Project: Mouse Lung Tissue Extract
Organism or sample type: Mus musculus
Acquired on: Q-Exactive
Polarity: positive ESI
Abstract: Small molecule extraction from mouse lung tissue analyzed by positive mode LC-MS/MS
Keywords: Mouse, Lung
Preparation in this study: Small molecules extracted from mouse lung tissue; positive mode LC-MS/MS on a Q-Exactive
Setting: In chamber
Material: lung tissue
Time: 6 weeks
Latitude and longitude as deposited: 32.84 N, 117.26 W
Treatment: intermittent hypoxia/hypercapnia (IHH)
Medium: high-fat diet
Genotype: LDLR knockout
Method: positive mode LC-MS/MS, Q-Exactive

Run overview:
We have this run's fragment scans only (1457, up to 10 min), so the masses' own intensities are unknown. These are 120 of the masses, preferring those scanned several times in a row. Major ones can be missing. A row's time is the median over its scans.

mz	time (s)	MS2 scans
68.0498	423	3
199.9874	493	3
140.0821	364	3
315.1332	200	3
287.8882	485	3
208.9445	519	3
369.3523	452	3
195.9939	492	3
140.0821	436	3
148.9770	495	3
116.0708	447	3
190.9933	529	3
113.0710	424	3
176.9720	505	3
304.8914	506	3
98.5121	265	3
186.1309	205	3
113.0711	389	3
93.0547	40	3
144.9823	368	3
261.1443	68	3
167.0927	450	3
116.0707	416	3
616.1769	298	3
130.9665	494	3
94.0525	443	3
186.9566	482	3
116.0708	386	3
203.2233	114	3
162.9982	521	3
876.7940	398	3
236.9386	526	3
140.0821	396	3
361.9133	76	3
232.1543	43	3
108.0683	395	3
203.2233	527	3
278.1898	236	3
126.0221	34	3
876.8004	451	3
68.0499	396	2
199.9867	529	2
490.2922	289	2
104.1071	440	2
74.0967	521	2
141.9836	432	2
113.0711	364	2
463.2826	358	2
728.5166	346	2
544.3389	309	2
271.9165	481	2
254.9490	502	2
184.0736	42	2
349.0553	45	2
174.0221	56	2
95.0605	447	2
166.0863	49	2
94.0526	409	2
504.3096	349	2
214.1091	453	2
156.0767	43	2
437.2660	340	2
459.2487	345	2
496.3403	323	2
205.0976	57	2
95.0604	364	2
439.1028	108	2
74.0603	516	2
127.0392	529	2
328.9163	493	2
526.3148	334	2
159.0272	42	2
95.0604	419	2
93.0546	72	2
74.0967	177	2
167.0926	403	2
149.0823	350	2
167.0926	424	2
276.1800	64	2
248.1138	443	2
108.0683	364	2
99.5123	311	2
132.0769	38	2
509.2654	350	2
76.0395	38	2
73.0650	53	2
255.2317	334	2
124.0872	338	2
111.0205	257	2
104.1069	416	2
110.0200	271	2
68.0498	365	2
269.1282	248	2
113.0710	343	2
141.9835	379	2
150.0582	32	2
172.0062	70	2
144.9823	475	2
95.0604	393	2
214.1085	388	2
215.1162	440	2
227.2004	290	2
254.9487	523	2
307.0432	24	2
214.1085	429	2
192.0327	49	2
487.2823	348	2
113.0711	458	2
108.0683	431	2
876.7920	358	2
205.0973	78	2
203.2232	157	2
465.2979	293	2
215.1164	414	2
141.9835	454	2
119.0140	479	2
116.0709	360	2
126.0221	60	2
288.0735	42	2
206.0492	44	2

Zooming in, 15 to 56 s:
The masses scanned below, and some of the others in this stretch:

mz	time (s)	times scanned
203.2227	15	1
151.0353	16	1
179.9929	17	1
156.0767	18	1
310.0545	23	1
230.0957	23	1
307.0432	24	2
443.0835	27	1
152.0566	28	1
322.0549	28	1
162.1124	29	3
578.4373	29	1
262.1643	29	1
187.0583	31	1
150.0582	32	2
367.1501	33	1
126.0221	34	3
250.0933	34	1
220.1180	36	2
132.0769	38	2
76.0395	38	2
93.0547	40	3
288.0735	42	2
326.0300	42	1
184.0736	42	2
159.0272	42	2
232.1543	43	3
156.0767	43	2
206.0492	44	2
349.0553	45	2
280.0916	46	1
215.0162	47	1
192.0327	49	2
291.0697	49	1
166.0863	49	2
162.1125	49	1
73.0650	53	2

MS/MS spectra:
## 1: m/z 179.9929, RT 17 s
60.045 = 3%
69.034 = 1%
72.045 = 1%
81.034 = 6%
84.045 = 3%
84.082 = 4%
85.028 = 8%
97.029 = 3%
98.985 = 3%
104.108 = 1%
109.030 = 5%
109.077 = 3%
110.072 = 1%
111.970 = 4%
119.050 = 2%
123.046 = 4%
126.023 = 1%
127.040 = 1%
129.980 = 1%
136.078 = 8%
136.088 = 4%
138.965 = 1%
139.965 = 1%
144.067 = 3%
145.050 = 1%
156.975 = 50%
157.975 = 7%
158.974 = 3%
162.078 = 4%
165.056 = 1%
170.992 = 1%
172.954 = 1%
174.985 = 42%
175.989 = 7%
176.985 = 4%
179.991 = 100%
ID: Not annotated.

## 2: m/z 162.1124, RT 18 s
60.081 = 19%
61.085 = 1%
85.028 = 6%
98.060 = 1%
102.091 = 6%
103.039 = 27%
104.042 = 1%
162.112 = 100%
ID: Ion formula C7H16NO3+; adduct and structure open. Estimated probability 1.00.
Fragment ions:
- 162.112 C7H16NO3+ (precursor)
- 103.039 C4H7O3+ loss of C3H9N
- 102.091 C5H12NO+ loss of C2H4O2
- 85.028 C4H5O2+
- 60.081 C3H10N+ loss of C4H6O3

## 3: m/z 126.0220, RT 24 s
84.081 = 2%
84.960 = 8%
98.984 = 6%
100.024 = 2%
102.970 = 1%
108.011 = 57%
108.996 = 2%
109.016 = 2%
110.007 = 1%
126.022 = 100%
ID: C2H7NO3S, seen as [M+H]+; assigned to Taurine, NCCS(=O)(=O)O. Estimated probability 0.94. Likely class: Organic sulfonic acids and derivatives.
Ranked candidates for C2H7NO3S [M+H]+:
- Taurine, NCCS(=O)(=O)O: 0.94
- other: 0.06
Fragment ions:
- 126.022 C2H8NO3S+ (precursor)
- 108.996 C2H5O3S+ loss of NH3
- 108.011 C2H6NO2S+ loss of H2O

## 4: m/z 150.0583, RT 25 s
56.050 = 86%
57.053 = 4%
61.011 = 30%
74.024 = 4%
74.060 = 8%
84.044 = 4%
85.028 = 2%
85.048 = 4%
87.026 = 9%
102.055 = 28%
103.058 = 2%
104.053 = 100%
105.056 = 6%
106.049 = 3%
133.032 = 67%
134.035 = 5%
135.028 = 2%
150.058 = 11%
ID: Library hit: Methionine; C5H11NO2S; [M+H]+; CSCCC(N)C(=O)O. Compound class: Organic acids and derivatives > Carboxylic acids and derivatives.
Fragment ions:
- 150.058 C5H12NO2S+ (precursor)
- 133.032 C5H9O2S+ loss of NH3
- 104.053 C4H10NS+ loss of CH2O2
- 102.055 C4H8NO2+ loss of CH4S
- 87.026 C4H7S+ loss of CH5NO2
- 85.028 C4H5O2+
- 84.044 C4H6NO+
- 74.060 C3H8NO+ loss of C2H4OS
- 74.024 C2H4NO2+ loss of C3H8S
- 61.011 C2H5S+ loss of C3H7NO2
- 56.050 C3H6N+ loss of C2H6O2S

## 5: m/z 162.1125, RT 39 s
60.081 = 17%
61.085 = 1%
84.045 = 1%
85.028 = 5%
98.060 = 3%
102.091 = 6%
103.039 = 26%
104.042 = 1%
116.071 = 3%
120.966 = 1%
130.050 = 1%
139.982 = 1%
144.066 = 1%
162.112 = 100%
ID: Ion formula C7H16NO3+; adduct and structure open. Estimated probability 1.00.
Fragment ions:
- 162.112 C7H16NO3+ (precursor)
- 116.071 C5H10NO2+ loss of C2H6O
- 103.039 C4H7O3+ loss of C3H9N
- 102.091 C5H12NO+ loss of C2H4O2
- 98.060 C5H8NO+
- 85.028 C4H5O2+
- 84.045 C4H6NO+
- 60.081 C3H10N+ loss of C4H6O3

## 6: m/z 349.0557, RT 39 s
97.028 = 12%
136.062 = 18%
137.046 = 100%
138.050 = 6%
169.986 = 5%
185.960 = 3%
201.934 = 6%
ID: Tentatively Inosine-5'-monophosphate, O=c1nc[nH]c2c1ncn2C1OC(COP(=O)(O)O)C(O)C1O (C10H13N4O8P, [M+H]+). Estimated probability 0.68.
Ranked candidates for C10H13N4O8P [M+H]+:
- Inosine-5'-monophosphate, O=c1nc[nH]c2c1ncn2C1OC(COP(=O)(O)O)C(O)C1O: 0.68
- other: 0.32
Fragment ions:
- 169.986 C2H5NO6P+ loss of C8H9N3O2
- 137.046 C5H5N4O+
- 136.062 C7H8N2O+•
- 97.028 C5H5O2+

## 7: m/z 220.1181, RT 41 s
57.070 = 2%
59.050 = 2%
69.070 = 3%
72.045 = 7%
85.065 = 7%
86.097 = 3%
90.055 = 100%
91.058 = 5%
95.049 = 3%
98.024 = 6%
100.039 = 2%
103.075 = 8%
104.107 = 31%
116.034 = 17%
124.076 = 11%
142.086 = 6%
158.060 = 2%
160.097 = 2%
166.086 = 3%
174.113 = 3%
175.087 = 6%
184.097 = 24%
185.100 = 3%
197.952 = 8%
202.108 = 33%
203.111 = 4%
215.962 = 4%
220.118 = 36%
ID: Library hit: pantothenic acid; C9H17NO5; [M+H]+; CC(C)(CO)C(O)C(=O)NCCC(=O)O.
Fragment ions:
- 220.118 C9H18NO5+ (precursor)
- 202.108 C9H16NO4+ loss of H2O
- 184.097 C9H14NO3+ loss of 2 H2O
- 174.113 C8H16NO3+ loss of CH2O2
- 166.086 C9H12NO2+ loss of 3 H2O
- 160.097 C7H14NO3+ from *CNC(=O)C(O)C(C)(C)CO
- 142.086 C7H12NO2+ loss of C2H6O3
- 124.076 C7H10NO+
- 116.034 C4H6NO3+ from *C(=O)NCCC(=O)O
- 103.075 C5H11O2+ from *C(O)C(C)(C)CO
- 100.039 C4H6NO2+ loss of C5H12O3
- 98.024 C4H4NO2+
- 95.049 C6H7O+
- 90.055 C3H8NO2+ loss of C6H10O3
- 86.097 C5H12N+ loss of C4H6O5
- 85.065 C5H9O+ loss of C4H9NO4
- 72.045 C3H6NO+ loss of C6H12O4
- 69.070 C5H9+ loss of C4H9NO5
- 59.050 C3H7O+ loss of C6H11NO4
- 57.070 C4H9+ loss of C5H9NO5

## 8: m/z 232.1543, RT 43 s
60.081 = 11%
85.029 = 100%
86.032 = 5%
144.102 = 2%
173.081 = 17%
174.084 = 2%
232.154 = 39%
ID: C11H21NO4, seen as [M+H]+: CAR 4:0. (acylcarnitine).
Fragment ions:
- 232.154 C11H22NO4+ (precursor)
- 173.081 C8H13O4+ loss of C3H9N
- 144.102 C7H14NO2+ loss of C4H8O2
- 85.029 C4H5O2+ loss of C7H17NO2
- 60.081 C3H10N+ loss of C8H12O4

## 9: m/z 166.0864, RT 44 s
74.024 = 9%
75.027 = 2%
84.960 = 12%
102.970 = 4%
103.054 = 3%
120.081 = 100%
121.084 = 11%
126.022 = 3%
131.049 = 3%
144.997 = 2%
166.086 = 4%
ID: Ion formula C9H12NO2+; adduct and structure open. Estimated probability 1.00. Likely class: Carboxylic acids and derivatives.
Fragment ions:
- 166.086 C9H12NO2+ (precursor)
- 120.081 C8H10N+ loss of CH2O2
- 74.024 C2H4NO2+ loss of C7H8

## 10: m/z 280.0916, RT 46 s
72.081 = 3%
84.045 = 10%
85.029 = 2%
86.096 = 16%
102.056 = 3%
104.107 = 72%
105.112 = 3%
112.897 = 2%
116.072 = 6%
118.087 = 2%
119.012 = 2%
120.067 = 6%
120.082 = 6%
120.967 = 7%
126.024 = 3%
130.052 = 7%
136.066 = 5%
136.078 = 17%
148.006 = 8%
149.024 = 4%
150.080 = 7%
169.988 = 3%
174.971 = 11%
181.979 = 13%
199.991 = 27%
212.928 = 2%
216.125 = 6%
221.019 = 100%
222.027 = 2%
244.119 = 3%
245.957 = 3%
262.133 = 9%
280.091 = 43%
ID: [M+Na]+ of C8H20NO6P, probably Glycero-3-phosphocholine, C[N+](C)(C)CCOP(=O)([O-])OCC(O)CO. Estimated probability 0.81.
Ranked candidates for C8H20NO6P [M+Na]+:
- Glycero-3-phosphocholine, C[N+](C)(C)CCOP(=O)([O-])OCC(O)CO: 0.81
- beta-glycerylphosphocholine, C[N+](C)(C)CCOP(=O)([O-])OC(CO)CO: 0.03
- other: 0.16
Fragment ions:
- 280.091 C8H20NNaO6P+ (precursor)
- 221.019 C5H11NaO6P+ from *CCOP(=O)([O-])OCC(O)CO
- 116.072 C5H10NO2+
- 104.107 C5H14NO+ choline
- 86.096 C5H12N+ loss of C3H8NaO6P
- 84.045 C4H6NO+

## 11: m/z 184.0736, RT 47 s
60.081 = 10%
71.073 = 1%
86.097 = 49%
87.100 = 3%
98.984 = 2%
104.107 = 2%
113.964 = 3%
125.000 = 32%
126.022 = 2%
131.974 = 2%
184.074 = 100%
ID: Phosphocholine, C5H15NO4P, [M]+, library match (level 2). SMILES P(=O)(O)(O)OCC[N+](C)(C)C. (Organic nitrogen compounds > Organonitrogen compounds).
Fragment ions:
- 184.074 C5H15NO4P+ (precursor)
- 125.000 C2H6O4P+ loss of C3H9N
- 104.107 C5H14NO+ choline
- 98.984 H4O4P+ loss of C5H11N
- 86.097 C5H12N+ loss of H3PO4
- 60.081 C3H10N+ protonated trimethylamine

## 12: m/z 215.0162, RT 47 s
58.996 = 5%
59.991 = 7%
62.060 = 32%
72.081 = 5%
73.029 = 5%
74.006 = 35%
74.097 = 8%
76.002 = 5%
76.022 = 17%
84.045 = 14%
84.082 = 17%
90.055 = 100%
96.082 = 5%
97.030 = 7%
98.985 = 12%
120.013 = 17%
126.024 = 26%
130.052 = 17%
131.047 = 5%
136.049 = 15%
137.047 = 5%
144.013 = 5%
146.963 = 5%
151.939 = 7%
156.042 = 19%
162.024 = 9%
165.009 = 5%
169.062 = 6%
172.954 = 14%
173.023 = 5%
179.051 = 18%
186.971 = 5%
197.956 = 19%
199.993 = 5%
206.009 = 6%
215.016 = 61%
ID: Low-mass fragments fit 73.029 C3H5O2+.

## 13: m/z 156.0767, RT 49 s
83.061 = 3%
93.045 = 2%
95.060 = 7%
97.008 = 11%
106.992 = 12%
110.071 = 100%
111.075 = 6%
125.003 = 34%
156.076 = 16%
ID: C6H9N3O2, seen as [M+H]+; assigned to histidine, NC(Cc1c[nH]cn1)C(=O)O. Estimated probability 0.94. Likely class: Carboxylic acids and derivatives.
Ranked candidates for C6H9N3O2 [M+H]+:
- histidine, NC(Cc1c[nH]cn1)C(=O)O: 0.94
- other: 0.06
Fragment ions:
- 156.076 C6H10N3O2+ (precursor)
- 110.071 C5H8N3+ histidine immonium
- 95.060 C5H7N2+ loss of CH3NO2

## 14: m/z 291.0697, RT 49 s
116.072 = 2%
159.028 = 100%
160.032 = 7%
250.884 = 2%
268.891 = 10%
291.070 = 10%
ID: [M+Na]+ of C10H12N4O5, probably Inosine, O=c1nc[nH]c2c1ncn2C1OC(CO)C(O)C1O. Estimated probability 0.72.
Ranked candidates for C10H12N4O5 [M+Na]+:
- Inosine, O=c1nc[nH]c2c1ncn2C1OC(CO)C(O)C1O: 0.72
- Allopurinol riboside, OCC1OC(n2ncc3c(O)ncnc32)C(O)C1O: 0.04
- other: 0.24
Fragment ions:
- 291.070 C10H12N4NaO5+ (precursor)
- 159.028 C5H4N4NaO+ loss of C5H8O4

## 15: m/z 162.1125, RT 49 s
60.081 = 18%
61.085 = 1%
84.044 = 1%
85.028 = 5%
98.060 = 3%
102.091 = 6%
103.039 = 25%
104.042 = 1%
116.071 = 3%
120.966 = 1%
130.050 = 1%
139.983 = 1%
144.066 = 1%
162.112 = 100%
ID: Ion formula C7H16NO3+; adduct and structure open. Estimated probability 1.00.
Fragment ions:
- 162.112 C7H16NO3+ (precursor)
- 116.071 C5H10NO2+ loss of C2H6O
- 103.039 C4H7O3+ loss of C3H9N
- 102.091 C5H12NO+ loss of C2H4O2
- 98.060 C5H8NO+
- 85.028 C4H5O2+
- 84.044 C4H6NO+
- 60.081 C3H10N+ loss of C4H6O3

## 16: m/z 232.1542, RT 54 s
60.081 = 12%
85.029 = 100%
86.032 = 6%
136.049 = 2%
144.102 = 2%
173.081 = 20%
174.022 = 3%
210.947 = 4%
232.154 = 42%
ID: CAR 4:0, C11H21NO4, [M+H]+ (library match).
Fragment ions:
- 232.154 C11H22NO4+ (precursor)
- 173.081 C8H13O4+ loss of C3H9N
- 144.102 C7H14NO2+ loss of C4H8O2
- 85.029 C4H5O2+ loss of C7H17NO2
- 60.081 C3H10N+ loss of C8H12O4

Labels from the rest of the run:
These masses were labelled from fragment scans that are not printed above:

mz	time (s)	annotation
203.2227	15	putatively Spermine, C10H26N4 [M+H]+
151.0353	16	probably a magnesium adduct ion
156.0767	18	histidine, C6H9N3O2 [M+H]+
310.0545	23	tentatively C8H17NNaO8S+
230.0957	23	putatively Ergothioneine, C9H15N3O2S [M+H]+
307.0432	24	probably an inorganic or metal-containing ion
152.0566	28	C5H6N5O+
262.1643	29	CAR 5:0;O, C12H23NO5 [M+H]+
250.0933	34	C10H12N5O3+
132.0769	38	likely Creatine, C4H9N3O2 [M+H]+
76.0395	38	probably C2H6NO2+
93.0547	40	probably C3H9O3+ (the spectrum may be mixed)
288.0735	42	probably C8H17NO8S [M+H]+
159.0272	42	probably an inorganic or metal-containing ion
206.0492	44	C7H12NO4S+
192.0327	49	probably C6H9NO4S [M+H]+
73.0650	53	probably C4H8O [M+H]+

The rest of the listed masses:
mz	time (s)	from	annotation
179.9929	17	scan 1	unknown
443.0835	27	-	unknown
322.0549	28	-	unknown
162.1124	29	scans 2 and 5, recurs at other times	C7H16NO3+ (perhaps background, or a peak's tail)
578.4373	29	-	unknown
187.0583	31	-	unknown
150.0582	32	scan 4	putatively Methionine, C5H11NO2S [M+H]+
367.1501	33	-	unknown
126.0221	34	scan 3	Taurine, C2H7NO3S [M+H]+
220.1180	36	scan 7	putatively pantothenic acid, C9H17NO5 [M+H]+
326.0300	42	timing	probably [M+K]+ of the molecule that gives 288.0735 (C8H17NO8S)
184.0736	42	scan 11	putatively Phosphocholine, C5H15NO4P [M]+
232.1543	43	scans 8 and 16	putatively CAR 4:0, C11H21NO4 [M+H]+
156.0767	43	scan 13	histidine, C6H9N3O2 [M+H]+
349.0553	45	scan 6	tentatively Inosine-5'-monophosphate, C10H13N4O8P [M+H]+
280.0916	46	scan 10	likely Glycero-3-phosphocholine, C8H20NO6P [M+Na]+
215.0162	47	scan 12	unknown
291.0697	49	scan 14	likely Inosine, C10H12N4O5 [M+Na]+
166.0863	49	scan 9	C9H12NO2+
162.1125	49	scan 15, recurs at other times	C7H16NO3+ (perhaps background, or a peak's tail)

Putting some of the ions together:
- At 42 s, 2 masses probably come from one molecule, C8H17NO8S: 288.0735 [M+H]+ and 326.0300 [M+K]+.